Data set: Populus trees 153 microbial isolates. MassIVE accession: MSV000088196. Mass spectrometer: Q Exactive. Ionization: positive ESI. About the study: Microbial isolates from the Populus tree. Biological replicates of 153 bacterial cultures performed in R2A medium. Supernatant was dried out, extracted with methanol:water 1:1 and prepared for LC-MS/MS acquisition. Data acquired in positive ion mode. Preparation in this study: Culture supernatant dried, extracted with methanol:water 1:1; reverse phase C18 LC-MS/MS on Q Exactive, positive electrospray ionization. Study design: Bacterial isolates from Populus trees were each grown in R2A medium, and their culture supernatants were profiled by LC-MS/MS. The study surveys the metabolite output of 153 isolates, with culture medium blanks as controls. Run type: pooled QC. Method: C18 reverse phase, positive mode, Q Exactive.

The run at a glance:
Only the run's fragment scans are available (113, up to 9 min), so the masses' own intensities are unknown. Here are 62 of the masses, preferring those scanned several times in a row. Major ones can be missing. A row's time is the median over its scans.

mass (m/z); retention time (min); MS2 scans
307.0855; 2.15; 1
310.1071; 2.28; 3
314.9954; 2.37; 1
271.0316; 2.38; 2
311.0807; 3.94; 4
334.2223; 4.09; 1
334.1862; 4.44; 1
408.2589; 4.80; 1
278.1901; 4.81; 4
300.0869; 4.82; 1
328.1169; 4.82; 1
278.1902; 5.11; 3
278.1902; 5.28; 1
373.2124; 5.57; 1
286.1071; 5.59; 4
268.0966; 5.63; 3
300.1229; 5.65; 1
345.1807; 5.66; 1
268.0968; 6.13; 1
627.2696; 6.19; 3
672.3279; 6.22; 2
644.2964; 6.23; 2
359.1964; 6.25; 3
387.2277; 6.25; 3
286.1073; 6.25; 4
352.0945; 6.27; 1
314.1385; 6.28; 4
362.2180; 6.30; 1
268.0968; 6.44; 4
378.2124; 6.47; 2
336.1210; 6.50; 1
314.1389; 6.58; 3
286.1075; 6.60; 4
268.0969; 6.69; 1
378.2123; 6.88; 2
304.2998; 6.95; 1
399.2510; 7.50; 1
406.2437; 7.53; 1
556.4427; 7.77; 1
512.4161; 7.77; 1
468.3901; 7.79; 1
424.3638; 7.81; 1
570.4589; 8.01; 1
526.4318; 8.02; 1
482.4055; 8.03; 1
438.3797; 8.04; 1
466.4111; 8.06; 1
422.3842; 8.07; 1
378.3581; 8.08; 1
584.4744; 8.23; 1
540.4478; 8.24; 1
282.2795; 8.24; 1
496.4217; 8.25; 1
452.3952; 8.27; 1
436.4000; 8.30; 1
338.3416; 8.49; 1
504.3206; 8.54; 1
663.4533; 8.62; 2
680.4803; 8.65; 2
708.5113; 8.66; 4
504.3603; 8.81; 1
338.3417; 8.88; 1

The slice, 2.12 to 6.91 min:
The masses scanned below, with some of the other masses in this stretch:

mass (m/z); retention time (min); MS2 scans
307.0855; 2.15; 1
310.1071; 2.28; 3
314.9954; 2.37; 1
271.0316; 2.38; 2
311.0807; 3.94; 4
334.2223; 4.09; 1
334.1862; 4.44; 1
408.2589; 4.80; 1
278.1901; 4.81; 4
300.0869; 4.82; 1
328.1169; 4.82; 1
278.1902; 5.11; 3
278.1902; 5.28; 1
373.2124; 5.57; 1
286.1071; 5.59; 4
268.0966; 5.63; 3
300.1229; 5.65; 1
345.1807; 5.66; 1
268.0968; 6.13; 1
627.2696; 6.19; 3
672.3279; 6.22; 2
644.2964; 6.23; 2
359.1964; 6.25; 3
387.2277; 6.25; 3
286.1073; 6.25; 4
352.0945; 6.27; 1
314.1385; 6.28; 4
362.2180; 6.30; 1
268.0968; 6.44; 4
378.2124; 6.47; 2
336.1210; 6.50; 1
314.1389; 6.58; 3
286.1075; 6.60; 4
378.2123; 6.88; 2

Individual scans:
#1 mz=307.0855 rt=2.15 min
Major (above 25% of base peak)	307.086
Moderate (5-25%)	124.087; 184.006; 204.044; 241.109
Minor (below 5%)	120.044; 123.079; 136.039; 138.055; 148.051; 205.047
[M+H]+ of C13H14N4O3S, probably Cc1cc(C)nc(NS(=O)(=O)c2ccc(NC=O)cc2)n1. Likely class: Benzene and substituted derivatives.
Fragment ions:
  120.044 C7H6NO+ (*c1ccc(NC=O)cc1)
  124.087 C6H10N3+ (*Nc1nc(C)cc(C)n1)
  136.039 C7H6NO2+
  184.006 C7H6NO3S+ (*S(=O)(=O)c1ccc(NC=O)cc1)
  204.044 C6H10N3O3S+
  241.109 C13H13N4O+
  307.086 precursor
Structure candidates for C13H14N4O3S [M+H]+, most likely first:
  Cc1cc(C)nc(NS(=O)(=O)c2ccc(NC=O)cc2)n1, p=0.72
  none of these, p=0.28

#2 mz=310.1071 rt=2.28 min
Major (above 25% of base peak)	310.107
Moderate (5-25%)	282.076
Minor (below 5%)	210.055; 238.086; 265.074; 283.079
Ion C18H16NO4+, likely [M+H]+ of C18H15NO4; structure open.
Fragment ions:
  238.086 C15H12NO2+
  282.076 C16H12NO4+
  310.107 precursor
Structure candidates for C18H15NO4 [M+H]+, most likely first:
  ethyl 4-(1,3-dioxo-4H-isoquinolin-2-yl)benzoate, CCOC(=O)c1ccc(N2C(=O)Cc3ccccc3C2=O)cc1, p=0.12
  none of these, p=0.88

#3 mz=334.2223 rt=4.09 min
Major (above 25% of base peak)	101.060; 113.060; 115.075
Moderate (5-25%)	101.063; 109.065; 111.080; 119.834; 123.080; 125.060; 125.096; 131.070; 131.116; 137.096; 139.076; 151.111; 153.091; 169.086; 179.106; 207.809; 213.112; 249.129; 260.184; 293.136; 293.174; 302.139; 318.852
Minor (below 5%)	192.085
Ion C16H32NO6+, likely [M+NH4]+ of C16H28O6; structure open.
Fragment ions:
  101.060 C5H9O2+
  109.065 C7H9O+
  111.080 C7H11O+
  113.060 C6H9O2+
  115.075 C6H11O2+
  123.080 C8H11O+
  125.060 C7H9O2+
  125.096 C8H13O+
  131.070 C6H11O3+
  137.096 C9H13O+
  139.076 C8H11O2+
  151.111 C10H15O+
  153.091 C9H13O2+
  169.086 C9H13O3+
  179.106 C11H15O2+

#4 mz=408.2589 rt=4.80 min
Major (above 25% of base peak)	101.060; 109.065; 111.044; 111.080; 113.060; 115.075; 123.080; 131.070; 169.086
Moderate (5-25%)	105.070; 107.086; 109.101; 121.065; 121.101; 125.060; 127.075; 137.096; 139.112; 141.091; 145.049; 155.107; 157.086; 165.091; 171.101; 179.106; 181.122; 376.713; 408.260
Ion C19H38NO8+, likely [M+NH4]+ of C19H34O8; structure open.
Fragment ions:
  101.060 C5H9O2+
  105.070 C8H9+
  107.086 C8H11+
  109.065 C7H9O+
  109.101 C8H13+
  111.044 C6H7O2+
  111.080 C7H11O+
  113.060 C6H9O2+
  115.075 C6H11O2+
  121.065 C8H9O+
  121.101 C9H13+
  123.080 C8H11O+
  125.060 C7H9O2+
  127.075 C7H11O2+
  131.070 C6H11O3+
  137.096 C9H13O+
  139.112 C9H15O+
  141.091 C8H13O2+
  145.049 C6H9O4+
  155.107 C9H15O2+
  157.086 C8H13O3+
  165.091 C10H13O2+
  169.086 C9H13O3+
  171.101 C9H15O3+
  179.106 C11H15O2+
  181.122 C11H17O2+
  408.260 precursor

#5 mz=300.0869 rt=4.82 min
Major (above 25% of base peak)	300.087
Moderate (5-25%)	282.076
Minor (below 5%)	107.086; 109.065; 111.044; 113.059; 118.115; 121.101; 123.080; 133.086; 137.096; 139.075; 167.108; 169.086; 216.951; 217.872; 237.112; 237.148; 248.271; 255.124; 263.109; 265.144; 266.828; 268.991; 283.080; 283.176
Ion C16H14NO5+, likely [M+H]+ of C16H13NO5; structure open.
Fragment ions:
  109.065 C7H9O+
  111.044 C6H7O2+
  113.059 C6H9O2+
  282.076 C16H12NO4+
  300.087 precursor

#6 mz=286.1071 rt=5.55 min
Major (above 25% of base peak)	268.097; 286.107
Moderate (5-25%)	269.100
Tentatively Coumarin 343, O=C(O)c1cc2cc3c4c(c2oc1=O)CCCN4CCC3 or a related isomer (C16H15NO4, [M+H]+).
Fragment ions:
  268.097 C16H14NO3+
  286.107 precursor
Structure candidates for C16H15NO4 [M+H]+, most likely first:
  Coumarin 343, O=C(O)c1cc2cc3c4c(c2oc1=O)CCCN4CCC3, p=0.49
  none of these, p=0.51

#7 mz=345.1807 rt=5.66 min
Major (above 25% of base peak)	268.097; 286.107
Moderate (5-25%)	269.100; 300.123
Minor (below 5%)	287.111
Tentative composition C19H25N2O4+.
Fragment ions:
  268.097 C16H14NO3+
  286.107 C16H16NO4+
  300.123 C17H18NO4+
Structure candidates for C19H21NO4 [M+NH4]+, most likely first:
  CCCOC(=O)c1cccc(N2C(=O)C3C4CCC(C4)C3C2=O)c1, p=0.12
  CC(C)OC(=O)c1cccc(N2C(=O)C3C4CCC(C4)C3C2=O)c1, p=0.08
  CC(C)OC(=O)c1cc2cc3c4c(c2oc1=O)CCCN4CCC3, p=0.04
  none of these, p=0.76

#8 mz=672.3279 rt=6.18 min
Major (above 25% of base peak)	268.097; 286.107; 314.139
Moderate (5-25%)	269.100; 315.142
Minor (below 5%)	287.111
Ranked ion formulas (unconfirmed): C38H46N3O8+, score 0.09. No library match.

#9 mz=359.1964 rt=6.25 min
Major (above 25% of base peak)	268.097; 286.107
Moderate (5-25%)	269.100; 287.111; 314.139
Tentative composition C20H27N2O4+. Much of the strong signal is not assigned to this ion.

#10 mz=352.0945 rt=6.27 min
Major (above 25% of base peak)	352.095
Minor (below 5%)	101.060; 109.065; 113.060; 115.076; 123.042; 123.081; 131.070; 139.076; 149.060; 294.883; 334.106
[M+K]+ of C18H19NO4, probably Coumarin 314, CCOC(=O)c1cc2cc3c4c(c2oc1=O)CCCN4CCC3. Another ion of the same compound would help confirm this.
Fragment ions:
  101.060 C5H9O2+
  109.065 C7H9O+
  113.060 C6H9O2+
  115.076 C6H11O2+
  123.081 C8H11O+
  131.070 C6H11O3+
  139.076 C8H11O2+
  149.060 C9H9O2+
  352.095 precursor

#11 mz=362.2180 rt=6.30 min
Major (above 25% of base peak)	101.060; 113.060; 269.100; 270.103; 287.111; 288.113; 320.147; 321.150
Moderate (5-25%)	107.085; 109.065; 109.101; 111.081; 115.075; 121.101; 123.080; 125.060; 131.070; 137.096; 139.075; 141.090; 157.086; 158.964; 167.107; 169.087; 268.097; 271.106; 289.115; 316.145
Tentative composition C17H32NO7+. A better scan would help confirm this. Much of the strong signal is not assigned to this ion.

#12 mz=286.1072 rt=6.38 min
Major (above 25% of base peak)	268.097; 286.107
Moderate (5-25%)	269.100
[M+H]+ of C16H15NO4; best candidate, uncertain: Coumarin 343, O=C(O)c1cc2cc3c4c(c2oc1=O)CCCN4CCC3.
Fragment ions:
  268.097 C16H14NO3+
  286.107 precursor
Structure candidates for C16H15NO4 [M+H]+, most likely first:
  Coumarin 343, O=C(O)c1cc2cc3c4c(c2oc1=O)CCCN4CCC3, p=0.50
  none of these, p=0.50

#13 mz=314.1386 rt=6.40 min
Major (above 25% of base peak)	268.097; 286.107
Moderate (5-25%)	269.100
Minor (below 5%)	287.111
Elutes with scan 10, and together they fit one molecule, C18H19NO4, as [M+K]+ there and [M+H]+ here. Best structure, with high confidence: Coumarin 314, CCOC(=O)c1cc2cc3c4c(c2oc1=O)CCCN4CCC3 (C18H19NO4, [M+H]+).
Fragment ions:
  268.097 C16H14NO3+
  286.107 C16H16NO4+
Structure candidates for C18H19NO4 [M+H]+, most likely first:
  Coumarin 314, CCOC(=O)c1cc2cc3c4c(c2oc1=O)CCCN4CCC3, p=0.94
  none of these, p=0.06

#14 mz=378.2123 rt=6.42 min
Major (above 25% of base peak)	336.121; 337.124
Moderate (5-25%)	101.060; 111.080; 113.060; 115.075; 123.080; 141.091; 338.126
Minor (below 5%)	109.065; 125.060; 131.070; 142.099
Small ions: 141.091 C8H13O2+, 123.080 C8H11O+, 115.075 C6H11O2+, 113.060 C6H9O2+, 111.080 C7H11O+, 101.060 C5H9O2+. No confident formula. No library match.

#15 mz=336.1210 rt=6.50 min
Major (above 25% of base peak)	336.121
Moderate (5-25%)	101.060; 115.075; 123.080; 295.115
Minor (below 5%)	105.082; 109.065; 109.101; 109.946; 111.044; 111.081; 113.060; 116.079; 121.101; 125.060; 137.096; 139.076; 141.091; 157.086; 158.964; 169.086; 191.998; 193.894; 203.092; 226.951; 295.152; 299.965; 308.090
[M+Na]+ of C18H19NO4, probably Coumarin 314, CCOC(=O)c1cc2cc3c4c(c2oc1=O)CCCN4CCC3. Another ion of the same compound would help confirm this.
Fragment ions:
  101.060 C5H9O2+
  109.065 C7H9O+
  109.101 C8H13+
  111.044 C6H7O2+
  111.081 C7H11O+
  113.060 C6H9O2+
  115.075 C6H11O2+
  121.101 C9H13+
  123.080 C8H11O+
  125.060 C7H9O2+
  137.096 C9H13O+
  139.076 C8H11O2+
  141.091 C8H13O2+
  157.086 C8H13O3+
  169.086 C9H13O3+
  203.092 C10H14NNaO2+•
  308.090 C16H15NNaO4+
  336.121 precursor

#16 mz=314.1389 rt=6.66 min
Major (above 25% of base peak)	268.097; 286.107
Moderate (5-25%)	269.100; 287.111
Elutes with scan 15, and the two masses fit one molecule, C18H19NO4, as [M+Na]+ there and [M+H]+ here. Best structure, with high confidence: Coumarin 314, CCOC(=O)c1cc2cc3c4c(c2oc1=O)CCCN4CCC3 (C18H19NO4, [M+H]+).
Fragment ions:
  268.097 C16H14NO3+
  286.107 C16H16NO4+
Structure candidates for C18H19NO4 [M+H]+, most likely first:
  Coumarin 314, CCOC(=O)c1cc2cc3c4c(c2oc1=O)CCCN4CCC3, p=0.94
  none of these, p=0.06

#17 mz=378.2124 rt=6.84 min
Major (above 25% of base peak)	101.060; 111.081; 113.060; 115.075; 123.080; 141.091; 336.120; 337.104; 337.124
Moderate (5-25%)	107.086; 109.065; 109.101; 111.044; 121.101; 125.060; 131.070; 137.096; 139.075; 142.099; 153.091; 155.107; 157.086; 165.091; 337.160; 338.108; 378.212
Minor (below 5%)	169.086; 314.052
Small ions: 157.086 C8H13O3+, 155.107 C9H15O2+, 141.091 C8H13O2+, 137.096 C9H13O+, 131.070 C6H11O3+, 125.060 C7H9O2+, 123.080 C8H11O+, 121.101 C9H13+, 115.075 C6H11O2+, 113.060 C6H9O2+, 111.081 C7H11O+, 111.044 C6H7O2+, 109.101 C8H13+, 109.065 C7H9O+, 107.086 C8H11+, 101.060 C5H9O2+. No confident formula. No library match.

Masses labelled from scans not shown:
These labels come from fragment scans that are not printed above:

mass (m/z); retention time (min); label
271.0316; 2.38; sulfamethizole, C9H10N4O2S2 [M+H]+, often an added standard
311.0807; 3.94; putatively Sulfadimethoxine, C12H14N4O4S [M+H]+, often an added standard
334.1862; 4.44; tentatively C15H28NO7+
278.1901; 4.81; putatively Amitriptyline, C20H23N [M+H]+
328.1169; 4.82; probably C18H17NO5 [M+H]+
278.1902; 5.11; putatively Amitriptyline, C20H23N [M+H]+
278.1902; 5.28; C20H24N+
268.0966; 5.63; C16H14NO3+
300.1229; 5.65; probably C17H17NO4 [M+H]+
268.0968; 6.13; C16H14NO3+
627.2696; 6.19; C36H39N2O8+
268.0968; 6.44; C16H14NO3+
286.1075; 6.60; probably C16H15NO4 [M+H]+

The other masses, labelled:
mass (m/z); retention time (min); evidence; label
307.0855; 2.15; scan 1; likely Cc1cc(C)nc(NS(=O)(=O)c2ccc(NC=O)cc2)n1, C13H14N4O3S [M+H]+
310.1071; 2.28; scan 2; probably C18H15NO4 [M+H]+
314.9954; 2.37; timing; probably [M+2Na-H]+ of the molecule that gives 271.0316 (sulfamethizole), often an added standard
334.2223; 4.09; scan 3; probably C16H28O6 [M+NH4]+
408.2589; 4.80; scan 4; probably C19H34O8 [M+NH4]+
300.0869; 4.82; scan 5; probably C16H13NO5 [M+H]+
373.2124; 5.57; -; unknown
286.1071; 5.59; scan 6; tentatively Coumarin 343 or an isomer, C16H15NO4 [M+H]+, usually a lab contaminant
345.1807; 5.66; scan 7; tentatively C19H25N2O4+
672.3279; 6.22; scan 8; unknown
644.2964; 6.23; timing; probably [2M+NH4]+ of the molecule that gives 314.1385 (Coumarin 314), usually a lab contaminant
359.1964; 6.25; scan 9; tentatively C20H27N2O4+ (the spectrum may be mixed)
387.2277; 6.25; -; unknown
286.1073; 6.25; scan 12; tentatively Coumarin 343, C16H15NO4 [M+H]+, usually a lab contaminant
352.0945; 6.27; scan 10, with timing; probably [M+K]+ of the molecule that gives 314.1385 (Coumarin 314), usually a lab contaminant
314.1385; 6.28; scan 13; Coumarin 314, C18H19NO4 [M+H]+, usually a lab contaminant
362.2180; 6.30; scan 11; tentatively C17H32NO7+ (the spectrum may be mixed)
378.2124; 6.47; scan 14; unknown
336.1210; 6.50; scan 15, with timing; probably [M+Na]+ of the molecule that gives 314.1389 (Coumarin 314), usually a lab contaminant
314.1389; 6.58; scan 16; Coumarin 314, C18H19NO4 [M+H]+, usually a lab contaminant
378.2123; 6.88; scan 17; unknown

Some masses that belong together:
- At 2.38 min, 2 masses probably come from one molecule, sulfamethizole (C9H10N4O2S2), often an added standard: 271.0316 [M+H]+ and 314.9954 [M+2Na-H]+.
- At 6.28 min, 3 masses probably come from one molecule, Coumarin 314 (C18H19NO4), usually a lab contaminant: 314.1385 [M+H]+, 352.0945 [M+K]+ and 644.2964 [2M+NH4]+.
- At 6.58 min, 2 masses probably come from one molecule, Coumarin 314 (C18H19NO4), usually a lab contaminant: 314.1389 [M+H]+ and 336.1210 [M+Na]+.